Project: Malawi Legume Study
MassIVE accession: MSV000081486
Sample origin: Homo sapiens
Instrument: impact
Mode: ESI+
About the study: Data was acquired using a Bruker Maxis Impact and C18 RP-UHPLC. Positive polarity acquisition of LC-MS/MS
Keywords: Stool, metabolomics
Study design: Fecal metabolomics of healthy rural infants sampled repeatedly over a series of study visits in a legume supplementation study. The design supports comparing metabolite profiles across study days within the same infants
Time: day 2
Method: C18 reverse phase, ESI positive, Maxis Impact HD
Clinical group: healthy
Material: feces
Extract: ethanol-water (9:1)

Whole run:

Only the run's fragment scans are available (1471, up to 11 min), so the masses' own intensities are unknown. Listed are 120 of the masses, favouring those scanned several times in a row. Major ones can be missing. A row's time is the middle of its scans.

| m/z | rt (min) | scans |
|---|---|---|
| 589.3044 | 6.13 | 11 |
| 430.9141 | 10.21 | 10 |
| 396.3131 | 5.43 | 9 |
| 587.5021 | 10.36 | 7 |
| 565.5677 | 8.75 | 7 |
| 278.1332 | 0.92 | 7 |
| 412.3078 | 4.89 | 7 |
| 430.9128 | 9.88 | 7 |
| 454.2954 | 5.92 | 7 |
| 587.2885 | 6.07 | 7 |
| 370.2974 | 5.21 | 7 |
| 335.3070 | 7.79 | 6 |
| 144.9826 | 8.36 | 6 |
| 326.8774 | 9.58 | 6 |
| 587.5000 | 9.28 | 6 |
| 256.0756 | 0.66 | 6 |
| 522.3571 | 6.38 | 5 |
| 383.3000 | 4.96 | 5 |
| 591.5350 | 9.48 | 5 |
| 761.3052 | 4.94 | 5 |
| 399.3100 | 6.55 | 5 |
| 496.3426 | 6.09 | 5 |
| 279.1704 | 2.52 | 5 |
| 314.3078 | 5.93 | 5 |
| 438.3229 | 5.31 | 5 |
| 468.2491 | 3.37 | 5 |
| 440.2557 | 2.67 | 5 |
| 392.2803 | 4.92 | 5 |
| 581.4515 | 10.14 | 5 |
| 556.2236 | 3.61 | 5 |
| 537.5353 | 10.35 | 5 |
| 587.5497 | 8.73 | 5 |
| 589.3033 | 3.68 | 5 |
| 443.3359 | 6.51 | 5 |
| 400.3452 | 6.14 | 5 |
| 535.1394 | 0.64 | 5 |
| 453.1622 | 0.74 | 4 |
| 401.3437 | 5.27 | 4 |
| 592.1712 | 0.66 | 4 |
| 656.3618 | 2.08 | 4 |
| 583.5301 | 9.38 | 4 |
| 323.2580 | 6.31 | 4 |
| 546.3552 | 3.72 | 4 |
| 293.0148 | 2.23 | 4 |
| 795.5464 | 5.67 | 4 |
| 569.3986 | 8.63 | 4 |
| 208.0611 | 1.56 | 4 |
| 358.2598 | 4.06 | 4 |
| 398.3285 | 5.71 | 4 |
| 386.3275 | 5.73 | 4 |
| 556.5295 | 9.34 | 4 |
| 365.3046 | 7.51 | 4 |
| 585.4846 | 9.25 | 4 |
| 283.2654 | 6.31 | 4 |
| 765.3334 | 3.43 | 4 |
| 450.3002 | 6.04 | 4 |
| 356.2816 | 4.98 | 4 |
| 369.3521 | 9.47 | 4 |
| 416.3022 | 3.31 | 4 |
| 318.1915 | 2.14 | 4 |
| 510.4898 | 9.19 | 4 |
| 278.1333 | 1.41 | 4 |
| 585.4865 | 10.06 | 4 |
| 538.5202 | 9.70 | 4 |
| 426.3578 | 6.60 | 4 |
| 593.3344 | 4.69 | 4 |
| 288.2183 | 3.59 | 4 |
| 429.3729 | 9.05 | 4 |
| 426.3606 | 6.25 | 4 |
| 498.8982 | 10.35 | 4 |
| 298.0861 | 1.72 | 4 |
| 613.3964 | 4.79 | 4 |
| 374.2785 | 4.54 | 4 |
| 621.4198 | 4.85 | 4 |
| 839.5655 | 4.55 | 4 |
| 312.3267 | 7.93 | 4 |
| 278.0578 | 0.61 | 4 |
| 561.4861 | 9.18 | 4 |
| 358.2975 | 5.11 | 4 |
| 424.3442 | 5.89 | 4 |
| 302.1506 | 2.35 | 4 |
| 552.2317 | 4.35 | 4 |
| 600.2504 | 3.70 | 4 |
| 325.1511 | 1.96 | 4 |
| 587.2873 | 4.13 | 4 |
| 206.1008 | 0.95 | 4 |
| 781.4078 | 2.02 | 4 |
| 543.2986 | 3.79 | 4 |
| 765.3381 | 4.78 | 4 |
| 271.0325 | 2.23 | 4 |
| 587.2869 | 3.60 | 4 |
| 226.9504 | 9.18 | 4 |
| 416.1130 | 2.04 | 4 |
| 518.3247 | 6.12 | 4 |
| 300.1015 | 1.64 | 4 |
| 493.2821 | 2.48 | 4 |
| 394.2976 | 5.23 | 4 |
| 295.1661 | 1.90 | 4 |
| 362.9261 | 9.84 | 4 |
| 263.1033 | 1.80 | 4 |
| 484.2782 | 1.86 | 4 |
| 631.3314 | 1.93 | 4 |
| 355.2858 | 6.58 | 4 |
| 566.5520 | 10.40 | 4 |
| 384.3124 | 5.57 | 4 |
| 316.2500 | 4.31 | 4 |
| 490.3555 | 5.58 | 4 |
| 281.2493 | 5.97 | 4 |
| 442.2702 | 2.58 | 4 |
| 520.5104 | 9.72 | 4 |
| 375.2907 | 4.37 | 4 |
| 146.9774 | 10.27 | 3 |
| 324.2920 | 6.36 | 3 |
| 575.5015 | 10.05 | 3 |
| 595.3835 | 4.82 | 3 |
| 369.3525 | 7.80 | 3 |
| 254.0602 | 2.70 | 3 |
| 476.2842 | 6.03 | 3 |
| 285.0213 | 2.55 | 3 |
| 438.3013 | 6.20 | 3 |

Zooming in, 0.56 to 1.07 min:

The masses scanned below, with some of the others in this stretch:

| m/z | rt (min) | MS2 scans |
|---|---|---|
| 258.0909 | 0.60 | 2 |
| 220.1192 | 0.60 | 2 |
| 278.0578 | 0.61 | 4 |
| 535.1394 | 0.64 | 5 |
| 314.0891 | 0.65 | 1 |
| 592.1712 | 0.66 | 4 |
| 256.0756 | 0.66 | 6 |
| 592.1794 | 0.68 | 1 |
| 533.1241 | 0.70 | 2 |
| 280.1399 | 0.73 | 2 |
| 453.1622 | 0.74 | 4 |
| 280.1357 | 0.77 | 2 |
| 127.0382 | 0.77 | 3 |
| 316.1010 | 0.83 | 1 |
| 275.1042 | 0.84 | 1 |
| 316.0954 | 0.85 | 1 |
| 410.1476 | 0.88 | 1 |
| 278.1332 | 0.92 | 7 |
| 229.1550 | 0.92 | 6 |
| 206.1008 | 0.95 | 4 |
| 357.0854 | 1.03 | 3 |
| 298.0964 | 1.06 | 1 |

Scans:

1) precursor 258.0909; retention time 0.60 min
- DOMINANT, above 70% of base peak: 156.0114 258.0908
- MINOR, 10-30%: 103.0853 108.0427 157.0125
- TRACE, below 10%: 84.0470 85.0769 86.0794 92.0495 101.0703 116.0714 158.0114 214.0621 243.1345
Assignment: Likely formula C10H15N3O3S ([M+H]+, ion C10H16N3O3S+).

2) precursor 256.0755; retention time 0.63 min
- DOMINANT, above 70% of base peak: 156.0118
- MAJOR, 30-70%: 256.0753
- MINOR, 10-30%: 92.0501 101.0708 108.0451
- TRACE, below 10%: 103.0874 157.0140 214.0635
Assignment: Likely formula C10H13N3O3S ([M+H]+, ion C10H14N3O3S+).
Candidates for C10H13N3O3S [M+H]+, with the chance of each:
  4-amino-N-(5-oxopyrrolidin-3-yl)benzenesulfonamide, Nc1ccc(S(=O)(=O)NC2CNC(=O)C2)cc1: 0.10
  N'-(4-aminophenyl)sulfonyl-3-oxobutanimidamide, CC(=O)CC(N)=NS(=O)(=O)c1ccc(N)cc1: 0.08
  4-amino-N-(5-methyl-2H-1,3-oxazol-3-yl)benzenesulfonamide, CC1=CN(NS(=O)(=O)c2ccc(N)cc2)CO1: 0.04
  not listed: 0.78

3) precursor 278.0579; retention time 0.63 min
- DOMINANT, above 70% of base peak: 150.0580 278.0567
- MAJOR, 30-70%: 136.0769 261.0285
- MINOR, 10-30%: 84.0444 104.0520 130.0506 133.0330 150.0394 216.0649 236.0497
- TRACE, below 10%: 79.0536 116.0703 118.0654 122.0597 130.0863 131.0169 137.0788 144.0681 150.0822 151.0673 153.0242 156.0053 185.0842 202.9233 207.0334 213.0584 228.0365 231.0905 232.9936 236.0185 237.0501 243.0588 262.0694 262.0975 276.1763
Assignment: Comes out with scan 2, and together they fit one molecule, C10H13N3O3S, as [M+H]+ there and [M+Na]+ here. So this ion is probably C10H13N3NaO3S+.

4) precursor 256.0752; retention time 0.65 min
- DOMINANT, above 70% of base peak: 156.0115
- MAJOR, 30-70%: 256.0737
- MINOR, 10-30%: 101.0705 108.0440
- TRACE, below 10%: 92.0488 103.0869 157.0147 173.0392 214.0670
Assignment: Likely formula C10H13N3O3S ([M+H]+, ion C10H14N3O3S+).
Candidates for C10H13N3O3S [M+H]+, with the chance of each:
  4-amino-N-(5-oxopyrrolidin-3-yl)benzenesulfonamide, Nc1ccc(S(=O)(=O)NC2CNC(=O)C2)cc1: 0.10
  N'-(4-aminophenyl)sulfonyl-3-oxobutanimidamide, CC(=O)CC(N)=NS(=O)(=O)c1ccc(N)cc1: 0.08
  4-amino-N-(5-methyl-2H-1,3-oxazol-3-yl)benzenesulfonamide, CC1=CN(NS(=O)(=O)c2ccc(N)cc2)CO1: 0.04
  not listed: 0.78

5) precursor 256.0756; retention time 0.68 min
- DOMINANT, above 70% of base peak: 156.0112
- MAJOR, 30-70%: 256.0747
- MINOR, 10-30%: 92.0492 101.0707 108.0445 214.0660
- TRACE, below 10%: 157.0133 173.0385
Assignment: Likely formula C10H13N3O3S ([M+H]+, ion C10H14N3O3S+).
Candidates for C10H13N3O3S [M+H]+, with the chance of each:
  4-amino-N-(5-oxopyrrolidin-3-yl)benzenesulfonamide, Nc1ccc(S(=O)(=O)NC2CNC(=O)C2)cc1: 0.10
  N'-(4-aminophenyl)sulfonyl-3-oxobutanimidamide, CC(=O)CC(N)=NS(=O)(=O)c1ccc(N)cc1: 0.08
  4-amino-N-(5-methyl-2H-1,3-oxazol-3-yl)benzenesulfonamide, CC1=CN(NS(=O)(=O)c2ccc(N)cc2)CO1: 0.04
  not listed: 0.78

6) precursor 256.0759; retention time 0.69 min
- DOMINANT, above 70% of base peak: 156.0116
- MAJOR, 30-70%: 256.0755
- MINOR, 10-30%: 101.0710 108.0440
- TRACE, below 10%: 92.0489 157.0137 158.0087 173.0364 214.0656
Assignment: Likely formula C10H13N3O3S ([M+H]+, ion C10H14N3O3S+).
Candidates for C10H13N3O3S [M+H]+, with the chance of each:
  4-amino-N-(5-oxopyrrolidin-3-yl)benzenesulfonamide, Nc1ccc(S(=O)(=O)NC2CNC(=O)C2)cc1: 0.10
  N'-(4-aminophenyl)sulfonyl-3-oxobutanimidamide, CC(=O)CC(N)=NS(=O)(=O)c1ccc(N)cc1: 0.08
  4-amino-N-(5-methyl-2H-1,3-oxazol-3-yl)benzenesulfonamide, CC1=CN(NS(=O)(=O)c2ccc(N)cc2)CO1: 0.04
  not listed: 0.78

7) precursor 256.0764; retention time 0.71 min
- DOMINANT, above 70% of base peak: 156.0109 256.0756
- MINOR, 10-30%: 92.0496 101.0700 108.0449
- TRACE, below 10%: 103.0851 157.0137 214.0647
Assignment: Likely formula C10H13N3O3S ([M+H]+, ion C10H14N3O3S+).
Candidates for C10H13N3O3S [M+H]+, with the chance of each:
  4-amino-N-(5-oxopyrrolidin-3-yl)benzenesulfonamide, Nc1ccc(S(=O)(=O)NC2CNC(=O)C2)cc1: 0.10
  N'-(4-aminophenyl)sulfonyl-3-oxobutanimidamide, CC(=O)CC(N)=NS(=O)(=O)c1ccc(N)cc1: 0.08
  4-amino-N-(5-methyl-2H-1,3-oxazol-3-yl)benzenesulfonamide, CC1=CN(NS(=O)(=O)c2ccc(N)cc2)CO1: 0.04
  not listed: 0.78

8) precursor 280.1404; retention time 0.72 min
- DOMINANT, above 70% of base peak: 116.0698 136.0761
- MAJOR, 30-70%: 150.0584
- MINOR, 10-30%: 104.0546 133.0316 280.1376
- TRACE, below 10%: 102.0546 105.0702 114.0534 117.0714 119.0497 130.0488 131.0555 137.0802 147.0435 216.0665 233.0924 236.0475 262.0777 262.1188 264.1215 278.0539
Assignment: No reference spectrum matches. Ranked ion formulas (unconfirmed): C12H26NO2S2+, score 0.20. Fragments with one fitting formula: 116.0698 C5H10NO2+, 102.0546 C4H8NO2+.

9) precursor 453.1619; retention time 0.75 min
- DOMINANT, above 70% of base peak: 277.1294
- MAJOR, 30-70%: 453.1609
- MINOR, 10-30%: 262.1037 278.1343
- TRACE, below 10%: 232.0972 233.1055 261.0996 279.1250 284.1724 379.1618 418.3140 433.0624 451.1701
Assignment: Likely formula C19H24N4O9 ([M+H]+, ion C19H25N4O9+).

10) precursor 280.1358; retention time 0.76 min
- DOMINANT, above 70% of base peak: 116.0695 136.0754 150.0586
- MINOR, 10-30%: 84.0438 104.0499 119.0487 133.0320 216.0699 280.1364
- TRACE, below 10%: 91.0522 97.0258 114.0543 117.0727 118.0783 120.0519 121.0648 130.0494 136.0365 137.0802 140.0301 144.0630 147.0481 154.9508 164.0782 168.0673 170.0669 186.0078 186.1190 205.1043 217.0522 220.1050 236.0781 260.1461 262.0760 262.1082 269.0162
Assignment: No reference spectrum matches. Ranked ion formulas (unconfirmed): C15H22NO2S+, score 0.24. Fragments with one fitting formula: 116.0695 C5H10NO2+.

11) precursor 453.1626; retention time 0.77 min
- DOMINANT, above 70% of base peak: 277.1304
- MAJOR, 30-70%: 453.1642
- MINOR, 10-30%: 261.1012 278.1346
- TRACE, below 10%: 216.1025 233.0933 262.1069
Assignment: Likely formula C19H24N4O9 ([M+H]+, ion C19H25N4O9+).

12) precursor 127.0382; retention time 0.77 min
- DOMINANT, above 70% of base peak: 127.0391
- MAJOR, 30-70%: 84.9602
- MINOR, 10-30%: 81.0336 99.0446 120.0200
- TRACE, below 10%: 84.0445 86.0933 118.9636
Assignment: Best ion formula, uncertain: C6H7O3+. This scan alone may not settle the call.

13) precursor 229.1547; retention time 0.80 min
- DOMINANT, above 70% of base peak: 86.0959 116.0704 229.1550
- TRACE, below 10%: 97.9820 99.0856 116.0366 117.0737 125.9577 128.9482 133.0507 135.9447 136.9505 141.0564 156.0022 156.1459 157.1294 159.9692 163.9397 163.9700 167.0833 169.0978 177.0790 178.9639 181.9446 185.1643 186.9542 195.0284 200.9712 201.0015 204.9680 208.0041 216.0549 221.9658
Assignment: Likely formula C11H20N2O3 ([M+H]+, ion C11H21N2O3+).
Candidates for C11H20N2O3 [M+H]+, with the chance of each:
  H-Ile-Pro-OH, CCC(C)C(N)C(=O)N1CCCC1C(=O)O: 0.14
  Leucylproline, CC(C)CC(N)C(=O)N1CCCC1C(=O)O: 0.11
  not listed: 0.75

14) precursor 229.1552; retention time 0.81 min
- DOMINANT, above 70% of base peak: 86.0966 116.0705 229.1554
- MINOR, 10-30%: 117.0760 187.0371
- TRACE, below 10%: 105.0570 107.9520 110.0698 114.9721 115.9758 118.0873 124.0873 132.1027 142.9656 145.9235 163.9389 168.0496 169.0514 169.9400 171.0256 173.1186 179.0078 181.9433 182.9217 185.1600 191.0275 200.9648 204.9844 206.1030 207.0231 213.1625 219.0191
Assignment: Likely formula C11H20N2O3 ([M+H]+, ion C11H21N2O3+). Class: Carboxylic acids and derivatives. This scan alone may not settle the call.
Candidates for C11H20N2O3 [M+H]+, with the chance of each:
  H-Ile-Pro-OH, CCC(C)C(N)C(=O)N1CCCC1C(=O)O: 0.09
  Leucylproline, CC(C)CC(N)C(=O)N1CCCC1C(=O)O: 0.07
  not listed: 0.84

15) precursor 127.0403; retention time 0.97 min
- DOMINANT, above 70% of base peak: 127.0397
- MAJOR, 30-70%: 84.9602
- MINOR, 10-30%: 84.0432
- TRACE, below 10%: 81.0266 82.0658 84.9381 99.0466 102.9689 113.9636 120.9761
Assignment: Reads as inorganic or metal-containing ion.

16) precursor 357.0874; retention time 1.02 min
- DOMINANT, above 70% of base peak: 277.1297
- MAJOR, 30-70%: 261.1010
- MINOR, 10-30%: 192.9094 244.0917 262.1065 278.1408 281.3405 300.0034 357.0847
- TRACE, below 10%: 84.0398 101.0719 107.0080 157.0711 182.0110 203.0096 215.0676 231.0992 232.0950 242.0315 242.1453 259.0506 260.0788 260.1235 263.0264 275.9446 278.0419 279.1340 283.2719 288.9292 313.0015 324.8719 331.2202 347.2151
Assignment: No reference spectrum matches. Formula: undetermined. Mass differences fit SO3 to 277.1297. Fragments with one fitting formula: 101.0719 C4H9N2O+.

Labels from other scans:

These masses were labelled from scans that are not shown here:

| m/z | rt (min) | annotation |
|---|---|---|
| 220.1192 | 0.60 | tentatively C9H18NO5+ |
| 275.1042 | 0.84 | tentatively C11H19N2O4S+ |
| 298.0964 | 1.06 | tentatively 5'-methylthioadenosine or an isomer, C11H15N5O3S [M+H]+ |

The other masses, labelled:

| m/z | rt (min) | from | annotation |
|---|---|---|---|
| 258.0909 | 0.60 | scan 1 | probably C10H15N3O3S [M+H]+ |
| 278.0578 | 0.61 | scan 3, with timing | probably [M+Na]+ of the molecule that gives 256.0756 (C10H13N3O3S) |
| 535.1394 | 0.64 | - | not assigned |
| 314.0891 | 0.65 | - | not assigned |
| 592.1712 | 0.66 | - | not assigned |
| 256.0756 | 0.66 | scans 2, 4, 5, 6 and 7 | probably C10H13N3O3S [M+H]+ |
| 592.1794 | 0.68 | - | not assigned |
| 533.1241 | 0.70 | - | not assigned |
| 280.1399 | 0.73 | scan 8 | not assigned |
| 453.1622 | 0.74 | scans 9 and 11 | probably C19H24N4O9 [M+H]+ |
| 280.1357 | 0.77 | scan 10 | not assigned |
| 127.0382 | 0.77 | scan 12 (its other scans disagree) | tentatively C6H7O3+ |
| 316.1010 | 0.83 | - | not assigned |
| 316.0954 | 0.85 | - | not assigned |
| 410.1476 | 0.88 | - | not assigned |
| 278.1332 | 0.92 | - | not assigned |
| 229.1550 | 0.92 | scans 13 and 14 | probably C11H20N2O3 [M+H]+ |
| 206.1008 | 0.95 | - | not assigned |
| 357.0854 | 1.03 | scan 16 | not assigned |

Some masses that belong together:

- At 0.66 min, 2 masses probably come from one molecule, C10H13N3O3S: 256.0756 [M+H]+ and 278.0578 [M+Na]+.